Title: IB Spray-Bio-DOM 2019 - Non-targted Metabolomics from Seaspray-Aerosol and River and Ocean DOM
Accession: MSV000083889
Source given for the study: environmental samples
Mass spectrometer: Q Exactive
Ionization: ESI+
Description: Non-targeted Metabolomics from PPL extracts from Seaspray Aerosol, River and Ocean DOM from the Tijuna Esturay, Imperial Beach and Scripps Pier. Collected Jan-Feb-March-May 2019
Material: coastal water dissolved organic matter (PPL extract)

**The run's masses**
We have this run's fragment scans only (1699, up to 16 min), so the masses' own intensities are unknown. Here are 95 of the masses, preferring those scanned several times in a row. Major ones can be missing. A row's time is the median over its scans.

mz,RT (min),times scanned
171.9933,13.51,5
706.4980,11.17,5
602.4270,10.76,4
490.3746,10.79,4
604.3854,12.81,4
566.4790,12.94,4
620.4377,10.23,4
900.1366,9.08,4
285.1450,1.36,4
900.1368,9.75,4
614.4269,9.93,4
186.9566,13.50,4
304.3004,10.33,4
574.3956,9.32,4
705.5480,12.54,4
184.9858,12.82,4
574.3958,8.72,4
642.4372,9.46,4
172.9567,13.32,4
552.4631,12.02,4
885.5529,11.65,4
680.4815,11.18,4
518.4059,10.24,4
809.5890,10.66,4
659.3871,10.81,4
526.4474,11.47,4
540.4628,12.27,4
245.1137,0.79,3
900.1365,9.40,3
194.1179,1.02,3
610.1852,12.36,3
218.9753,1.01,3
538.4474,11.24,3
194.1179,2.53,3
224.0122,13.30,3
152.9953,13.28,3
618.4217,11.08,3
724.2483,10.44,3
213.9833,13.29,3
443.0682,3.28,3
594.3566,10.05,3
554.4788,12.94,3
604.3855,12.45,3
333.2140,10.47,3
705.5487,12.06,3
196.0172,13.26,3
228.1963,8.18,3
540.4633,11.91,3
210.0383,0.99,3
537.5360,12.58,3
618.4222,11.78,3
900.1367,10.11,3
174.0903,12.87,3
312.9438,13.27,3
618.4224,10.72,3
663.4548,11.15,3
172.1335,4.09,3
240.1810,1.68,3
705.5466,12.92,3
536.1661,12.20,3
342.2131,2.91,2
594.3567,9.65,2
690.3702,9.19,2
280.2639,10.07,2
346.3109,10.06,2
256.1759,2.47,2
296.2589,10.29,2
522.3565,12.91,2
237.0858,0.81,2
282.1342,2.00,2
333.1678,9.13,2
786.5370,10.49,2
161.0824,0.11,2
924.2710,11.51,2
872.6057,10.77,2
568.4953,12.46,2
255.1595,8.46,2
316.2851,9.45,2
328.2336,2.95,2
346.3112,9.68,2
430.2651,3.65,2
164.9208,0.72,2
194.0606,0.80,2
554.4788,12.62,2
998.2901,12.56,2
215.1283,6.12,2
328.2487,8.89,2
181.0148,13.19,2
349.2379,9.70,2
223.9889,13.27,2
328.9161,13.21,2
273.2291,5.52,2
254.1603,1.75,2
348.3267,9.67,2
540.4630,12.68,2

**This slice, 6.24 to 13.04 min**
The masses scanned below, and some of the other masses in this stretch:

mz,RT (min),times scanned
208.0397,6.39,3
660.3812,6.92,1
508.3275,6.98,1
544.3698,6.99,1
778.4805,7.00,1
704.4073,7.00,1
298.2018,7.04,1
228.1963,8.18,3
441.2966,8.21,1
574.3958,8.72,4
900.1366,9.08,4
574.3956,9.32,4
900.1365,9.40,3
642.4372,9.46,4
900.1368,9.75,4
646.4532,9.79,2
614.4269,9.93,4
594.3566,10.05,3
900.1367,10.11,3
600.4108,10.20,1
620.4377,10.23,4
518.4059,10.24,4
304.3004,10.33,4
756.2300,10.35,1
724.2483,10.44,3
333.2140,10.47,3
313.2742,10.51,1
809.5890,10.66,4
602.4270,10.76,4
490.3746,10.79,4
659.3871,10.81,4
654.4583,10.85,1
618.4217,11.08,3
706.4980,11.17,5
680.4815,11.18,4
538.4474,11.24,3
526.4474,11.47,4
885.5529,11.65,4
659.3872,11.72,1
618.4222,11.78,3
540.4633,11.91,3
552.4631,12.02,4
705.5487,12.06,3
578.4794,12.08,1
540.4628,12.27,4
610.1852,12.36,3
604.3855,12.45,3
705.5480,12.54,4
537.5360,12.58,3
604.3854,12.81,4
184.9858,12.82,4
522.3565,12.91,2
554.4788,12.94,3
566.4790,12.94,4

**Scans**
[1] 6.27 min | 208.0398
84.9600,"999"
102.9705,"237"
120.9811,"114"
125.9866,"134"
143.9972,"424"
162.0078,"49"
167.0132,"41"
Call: Probably not a sample metabolite as such: calcium adduct ion, CaC7H10N3O2+.

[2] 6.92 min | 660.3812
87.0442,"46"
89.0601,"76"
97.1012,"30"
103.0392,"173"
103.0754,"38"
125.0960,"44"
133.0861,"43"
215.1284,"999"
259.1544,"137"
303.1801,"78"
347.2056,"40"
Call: C29H58NO15+; most likely C29H54O15 as [M+NH4]+. No structure assigned. Likely class: Carboxylic acids and derivatives.
Peak formulas, by exact mass:
  303.1801 = C15H27O6+
  259.1544 = C13H23O5+
  215.1284 = C11H19O4+
  133.0861 = C6H13O3+
  125.0960 = C8H13O+
  103.0392 = C4H7O3+
  89.0601 = C4H9O2+
  87.0442 = C4H7O2+
Chance of each structure for C29H54O15 [M+NH4]+:
  O=C(O)CCCCCCCC(=O)OCCOCCOCCOCCOCCOCCOCCOCCOCCOCC(=O)O (in silico), p=22%
  none of these, p=78%

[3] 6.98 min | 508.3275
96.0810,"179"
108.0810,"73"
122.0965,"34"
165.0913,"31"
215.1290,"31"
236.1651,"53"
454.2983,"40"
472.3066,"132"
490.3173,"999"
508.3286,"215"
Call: Composition C28H46NO7+; not identified further.
Peak formulas, by exact mass:
  508.3286 = precursor
  490.3173 = C28H44NO6+ (loss of H2O)
  472.3066 = C28H42NO5+ (loss of 2 H2O)
  236.1651 = C14H22NO2+
  108.0810 = C7H10N+
  96.0810 = C6H10N+

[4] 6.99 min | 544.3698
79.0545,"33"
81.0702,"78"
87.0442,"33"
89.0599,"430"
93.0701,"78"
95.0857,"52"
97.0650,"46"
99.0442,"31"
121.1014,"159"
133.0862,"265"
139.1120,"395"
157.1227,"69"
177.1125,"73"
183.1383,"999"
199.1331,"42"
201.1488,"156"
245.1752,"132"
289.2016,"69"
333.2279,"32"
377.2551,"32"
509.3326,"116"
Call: C25H54NO11+; most likely C25H50O11 as [M+NH4]+. No structure assigned.
Peak formulas, by exact mass:
  509.3326 = C25H49O10+ (loss of H2O + NH3)
  289.2016 = C15H29O5+
  245.1752 = C13H25O4+
  201.1488 = C11H21O3+
  199.1331 = C11H19O3+
  183.1383 = C11H19O2+
  177.1125 = C8H17O4+
  157.1227 = C9H17O2+
  139.1120 = C9H15O+
  133.0862 = C6H13O3+
  121.1014 = C9H13+
  97.0650 = C6H9O+
  95.0857 = C7H11+
  93.0701 = C7H9+
  89.0599 = C4H9O2+
  81.0702 = C6H9+

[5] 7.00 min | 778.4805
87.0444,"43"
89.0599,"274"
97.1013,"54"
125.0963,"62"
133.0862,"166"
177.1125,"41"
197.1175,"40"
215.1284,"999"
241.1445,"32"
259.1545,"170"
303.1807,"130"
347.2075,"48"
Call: C35H72NO17+; most likely C35H68O17 as [M+NH4]+. No structure assigned.
Peak formulas, by exact mass:
  347.2075 = C17H31O7+
  303.1807 = C15H27O6+
  259.1545 = C13H23O5+
  215.1284 = C11H19O4+
  177.1125 = C8H17O4+
  133.0862 = C6H13O3+
  125.0963 = C8H13O+
  97.1013 = C7H13+
  89.0599 = C4H9O2+
  87.0444 = C4H7O2+
Chance of each structure for C35H68O17 [M+NH4]+:
  O=C(O)CCCCCCCC(=O)OCCOCCOCCOCCOCCOCCOCCOCCOCCOCCOCCOCCOCCO (in silico), p=22%
  none of these, p=78%

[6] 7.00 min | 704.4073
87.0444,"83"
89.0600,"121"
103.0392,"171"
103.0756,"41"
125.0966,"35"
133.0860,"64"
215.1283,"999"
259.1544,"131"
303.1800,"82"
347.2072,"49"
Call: C31H62NO16+; most likely C31H58O16 as [M+NH4]+. No structure assigned. Likely class: Carboxylic acids and derivatives.
Peak formulas, by exact mass:
  347.2072 = C17H31O7+
  303.1800 = C15H27O6+
  259.1544 = C13H23O5+
  215.1283 = C11H19O4+
  133.0860 = C6H13O3+
  103.0756 = C5H11O2+
  103.0392 = C4H7O3+
  89.0600 = C4H9O2+
  87.0444 = C4H7O2+
Chance of each structure for C31H58O16 [M+NH4]+:
  O=C(O)CCCCCCCC(=O)OCCOCCOCCOCCOCCOCCOCCOCCOCCOCCOCC(=O)O (in silico), p=22%
  none of these, p=78%

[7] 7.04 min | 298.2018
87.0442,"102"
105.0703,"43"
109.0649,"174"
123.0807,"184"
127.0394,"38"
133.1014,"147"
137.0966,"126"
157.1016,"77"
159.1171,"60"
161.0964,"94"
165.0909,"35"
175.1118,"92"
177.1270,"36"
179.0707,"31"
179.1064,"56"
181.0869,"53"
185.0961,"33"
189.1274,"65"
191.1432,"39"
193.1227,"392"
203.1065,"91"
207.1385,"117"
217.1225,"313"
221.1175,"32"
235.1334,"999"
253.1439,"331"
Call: C16H28NO4+; most likely C16H24O4 as [M+NH4]+. No structure assigned.
Peak formulas, by exact mass:
  253.1439 = C14H21O4+ (loss of C2H7N)
  235.1334 = C14H19O3+
  217.1225 = C14H17O2+
  207.1385 = C13H19O2+ (loss of C3H9NO2)
  203.1065 = C13H15O2+
  193.1227 = C12H17O2+
  189.1274 = C13H17O+
  181.0869 = C10H13O3+
  179.1064 = C11H15O2+
  161.0964 = C11H13O+
  159.1171 = C12H15+
  157.1016 = C12H13+
  137.0966 = C9H13O+
  133.1014 = C10H13+
  123.0807 = C8H11O+
  109.0649 = C7H9O+
  105.0703 = C8H9+
  87.0442 = C4H7O2+

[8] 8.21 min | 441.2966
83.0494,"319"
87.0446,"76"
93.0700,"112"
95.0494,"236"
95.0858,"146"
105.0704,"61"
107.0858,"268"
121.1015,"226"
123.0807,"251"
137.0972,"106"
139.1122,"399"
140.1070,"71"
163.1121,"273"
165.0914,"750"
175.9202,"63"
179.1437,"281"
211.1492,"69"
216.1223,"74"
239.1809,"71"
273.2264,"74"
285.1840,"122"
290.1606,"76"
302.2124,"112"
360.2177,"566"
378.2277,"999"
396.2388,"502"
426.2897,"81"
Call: Precursor loses C2H7N to 396.2388. Formula candidates: C23H41N2O6+ 0.66. If C23H41N2O6+: fragments: 396.2388 C21H34NO6+, 378.2277 C21H32NO5+, 360.2177 C21H30NO4+, 290.1606 C13H24NO6+, 239.1809 C18H23+, 211.1492 C16H19+, 179.1437 C12H19O+, 165.0914 C10H13O2+, 163.1121 C11H15O+, 140.1070 C8H14NO+, 139.1122 C9H15O+, 137.0972 C9H13O+, 123.0807 C8H11O+, 121.1015 C9H13+, 107.0858 C8H11+, 105.0704 C8H9+, 95.0858 C7H11+, 95.0494 C6H7O+, 93.0700 C7H9+, 87.0446 C4H7O2+, 83.0494 C5H7O+.

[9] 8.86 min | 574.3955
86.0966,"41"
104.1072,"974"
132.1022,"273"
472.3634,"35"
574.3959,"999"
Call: Formula candidates: C30H56NO9+ 0.77. If C30H56NO9+: peaks explained: 132.1022 C6H14NO2+, 104.1072 C5H14NO+, 86.0966 C5H12N+.

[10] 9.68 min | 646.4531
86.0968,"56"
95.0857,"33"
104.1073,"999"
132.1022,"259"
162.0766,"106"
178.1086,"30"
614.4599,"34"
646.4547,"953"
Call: By mass alone: 162.0766 C6H12NO4+, 132.1022 C6H14NO2+, 104.1073 C5H14NO+, 86.0968 C5H12N+. Possible markers: 104.1073 (choline). Formula candidates: C34H64NO10+ 0.52.

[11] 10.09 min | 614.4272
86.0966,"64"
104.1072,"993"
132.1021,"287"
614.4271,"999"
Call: By mass alone: 132.1021 C6H14NO2+, 104.1072 C5H14NO+, 86.0966 C5H12N+. Possible markers: 104.1072 (choline). Formula candidates: C33H60NO9+ 0.82.

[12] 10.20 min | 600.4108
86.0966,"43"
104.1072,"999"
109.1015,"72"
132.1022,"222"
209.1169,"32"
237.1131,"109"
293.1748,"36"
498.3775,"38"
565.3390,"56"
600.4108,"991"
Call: By mass alone: 132.1022 C6H14NO2+, 109.1015 C8H13+, 104.1072 C5H14NO+. Possible markers: 104.1072 (choline).

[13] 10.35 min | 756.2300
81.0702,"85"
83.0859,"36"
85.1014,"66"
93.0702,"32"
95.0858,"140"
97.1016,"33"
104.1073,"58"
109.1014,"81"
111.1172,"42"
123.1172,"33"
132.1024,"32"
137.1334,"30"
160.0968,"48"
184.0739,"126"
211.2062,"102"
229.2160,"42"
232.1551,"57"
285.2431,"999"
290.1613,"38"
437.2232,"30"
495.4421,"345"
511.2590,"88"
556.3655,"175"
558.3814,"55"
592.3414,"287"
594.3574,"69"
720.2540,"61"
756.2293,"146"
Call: By mass alone: 109.1014 C8H13+, 104.1073 C5H14NO+, 95.0858 C7H11+, 85.1014 C6H13+, 81.0702 C6H9+.

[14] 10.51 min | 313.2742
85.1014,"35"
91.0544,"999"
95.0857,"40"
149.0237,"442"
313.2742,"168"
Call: Tentatively the lipid MG 16:0 (C19H38O4, [M+H-H2O]+).
Peak formulas, by exact mass:
  313.2742 = precursor
  91.0544 = C7H7+

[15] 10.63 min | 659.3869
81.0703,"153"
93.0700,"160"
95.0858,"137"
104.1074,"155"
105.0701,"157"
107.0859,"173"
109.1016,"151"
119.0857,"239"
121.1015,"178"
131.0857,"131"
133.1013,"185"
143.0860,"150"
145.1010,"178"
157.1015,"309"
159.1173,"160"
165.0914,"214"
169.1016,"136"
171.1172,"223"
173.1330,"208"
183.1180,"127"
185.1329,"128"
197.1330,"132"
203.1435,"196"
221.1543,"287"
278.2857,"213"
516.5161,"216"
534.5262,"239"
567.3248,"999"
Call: By mass alone: 173.1330 C13H17+, 171.1172 C13H15+, 169.1016 C13H13+, 165.0914 C10H13O2+, 159.1173 C12H15+, 157.1015 C12H13+, 143.0860 C11H11+, 133.1013 C10H13+, 131.0857 C10H11+, 121.1015 C9H13+, 119.0857 C9H11+, 109.1016 C8H13+, 107.0859 C8H11+, 105.0701 C8H9+, 104.1074 C5H14NO+, 95.0858 C7H11+, 93.0700 C7H9+, 81.0703 C6H9+. Possible markers: 104.1074 (choline).

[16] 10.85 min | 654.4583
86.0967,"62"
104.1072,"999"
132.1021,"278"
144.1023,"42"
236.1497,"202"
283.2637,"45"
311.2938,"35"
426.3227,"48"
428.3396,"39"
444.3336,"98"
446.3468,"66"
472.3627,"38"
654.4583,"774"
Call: By mass alone: 132.1021 C6H14NO2+, 104.1072 C5H14NO+, 86.0967 C5H12N+. Possible markers: 104.1072 (choline).

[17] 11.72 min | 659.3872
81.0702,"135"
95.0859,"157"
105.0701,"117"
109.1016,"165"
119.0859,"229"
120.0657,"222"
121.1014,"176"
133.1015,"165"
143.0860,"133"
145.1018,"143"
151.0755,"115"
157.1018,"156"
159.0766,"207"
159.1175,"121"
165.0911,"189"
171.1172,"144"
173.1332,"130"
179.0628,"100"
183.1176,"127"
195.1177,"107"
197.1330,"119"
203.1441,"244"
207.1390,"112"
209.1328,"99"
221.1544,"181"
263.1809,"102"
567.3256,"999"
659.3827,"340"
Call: By mass alone: 173.1332 C13H17+, 171.1172 C13H15+, 159.1175 C12H15+, 159.0766 C6H11N2O3+, 157.1018 C12H13+, 145.1018 C11H13+, 143.0860 C11H11+, 133.1015 C10H13+, 121.1014 C9H13+, 120.0657 C4H10NO3+, 119.0859 C9H11+, 109.1016 C8H13+, 105.0701 C8H9+, 95.0859 C7H11+, 81.0702 C6H9+.

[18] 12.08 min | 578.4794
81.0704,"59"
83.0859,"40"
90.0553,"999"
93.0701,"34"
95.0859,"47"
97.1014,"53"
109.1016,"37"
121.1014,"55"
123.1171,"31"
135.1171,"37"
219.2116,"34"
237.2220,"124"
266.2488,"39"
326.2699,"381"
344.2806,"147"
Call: Composition C35H64NO5+; not identified further. This scan alone may not settle the call.
Peak formulas, by exact mass:
  344.2806 = C19H38NO4+
  326.2699 = C19H36NO3+
  237.2220 = C16H29O+
  121.1014 = C9H13+
  97.1014 = C7H13+
  95.0859 = C7H11+
  83.0859 = C6H11+
  81.0704 = C6H9+

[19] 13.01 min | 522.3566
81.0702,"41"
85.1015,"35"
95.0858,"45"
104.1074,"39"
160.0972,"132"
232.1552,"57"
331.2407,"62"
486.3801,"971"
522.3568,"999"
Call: Precursor loses HCl to 486.3801. By mass alone: 160.0972 C7H14NO3+.

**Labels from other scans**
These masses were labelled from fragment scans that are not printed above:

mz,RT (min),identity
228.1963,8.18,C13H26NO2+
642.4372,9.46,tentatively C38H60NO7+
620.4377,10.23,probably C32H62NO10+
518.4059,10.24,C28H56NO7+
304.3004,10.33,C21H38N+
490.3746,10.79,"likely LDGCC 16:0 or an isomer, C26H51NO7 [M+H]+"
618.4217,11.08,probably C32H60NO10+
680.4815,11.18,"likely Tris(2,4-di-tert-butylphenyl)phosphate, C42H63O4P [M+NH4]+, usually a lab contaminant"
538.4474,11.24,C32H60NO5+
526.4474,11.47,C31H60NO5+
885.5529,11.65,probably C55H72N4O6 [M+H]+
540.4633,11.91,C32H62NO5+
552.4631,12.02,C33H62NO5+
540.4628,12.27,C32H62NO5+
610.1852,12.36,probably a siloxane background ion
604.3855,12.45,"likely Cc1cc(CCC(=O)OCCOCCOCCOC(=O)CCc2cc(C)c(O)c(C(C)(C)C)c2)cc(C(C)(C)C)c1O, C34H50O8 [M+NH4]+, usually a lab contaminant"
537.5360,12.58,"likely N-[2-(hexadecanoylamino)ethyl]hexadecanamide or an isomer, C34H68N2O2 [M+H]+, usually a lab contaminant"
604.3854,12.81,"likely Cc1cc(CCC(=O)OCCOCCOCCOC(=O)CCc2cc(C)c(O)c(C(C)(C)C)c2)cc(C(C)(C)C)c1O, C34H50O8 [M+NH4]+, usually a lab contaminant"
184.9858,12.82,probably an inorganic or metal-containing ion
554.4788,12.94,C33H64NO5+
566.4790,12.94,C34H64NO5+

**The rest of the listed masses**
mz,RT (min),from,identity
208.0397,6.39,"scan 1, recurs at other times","probably a calcium adduct ion (perhaps background, or a peak's tail)"
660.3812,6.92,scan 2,probably C29H54O15 [M+NH4]+
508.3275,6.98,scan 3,C28H46NO7+
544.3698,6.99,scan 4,"probably C25H50O11 [M+NH4]+, in a PEG-type series, so probably a contaminant"
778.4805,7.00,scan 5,"probably C35H68O17 [M+NH4]+, in a PEG-type series, so probably a contaminant"
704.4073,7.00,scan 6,probably C31H58O16 [M+NH4]+
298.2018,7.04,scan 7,probably C16H24O4 [M+NH4]+
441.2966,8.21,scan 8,unlabelled
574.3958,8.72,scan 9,unlabelled
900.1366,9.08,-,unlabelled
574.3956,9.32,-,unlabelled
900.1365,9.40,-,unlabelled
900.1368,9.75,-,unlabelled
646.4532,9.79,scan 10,unlabelled
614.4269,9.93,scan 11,unlabelled
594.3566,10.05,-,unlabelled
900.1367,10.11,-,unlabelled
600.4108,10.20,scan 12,unlabelled
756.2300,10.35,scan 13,unlabelled
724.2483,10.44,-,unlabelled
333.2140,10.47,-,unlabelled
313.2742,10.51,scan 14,"tentatively MG 16:0, C19H38O4 [M+H-H2O]+"
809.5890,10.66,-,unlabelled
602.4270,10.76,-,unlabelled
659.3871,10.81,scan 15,unlabelled
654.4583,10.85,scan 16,unlabelled
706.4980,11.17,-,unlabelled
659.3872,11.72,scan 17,unlabelled
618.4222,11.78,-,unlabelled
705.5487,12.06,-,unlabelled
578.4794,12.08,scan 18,probably C35H64NO5+
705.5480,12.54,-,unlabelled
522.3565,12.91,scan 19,unlabelled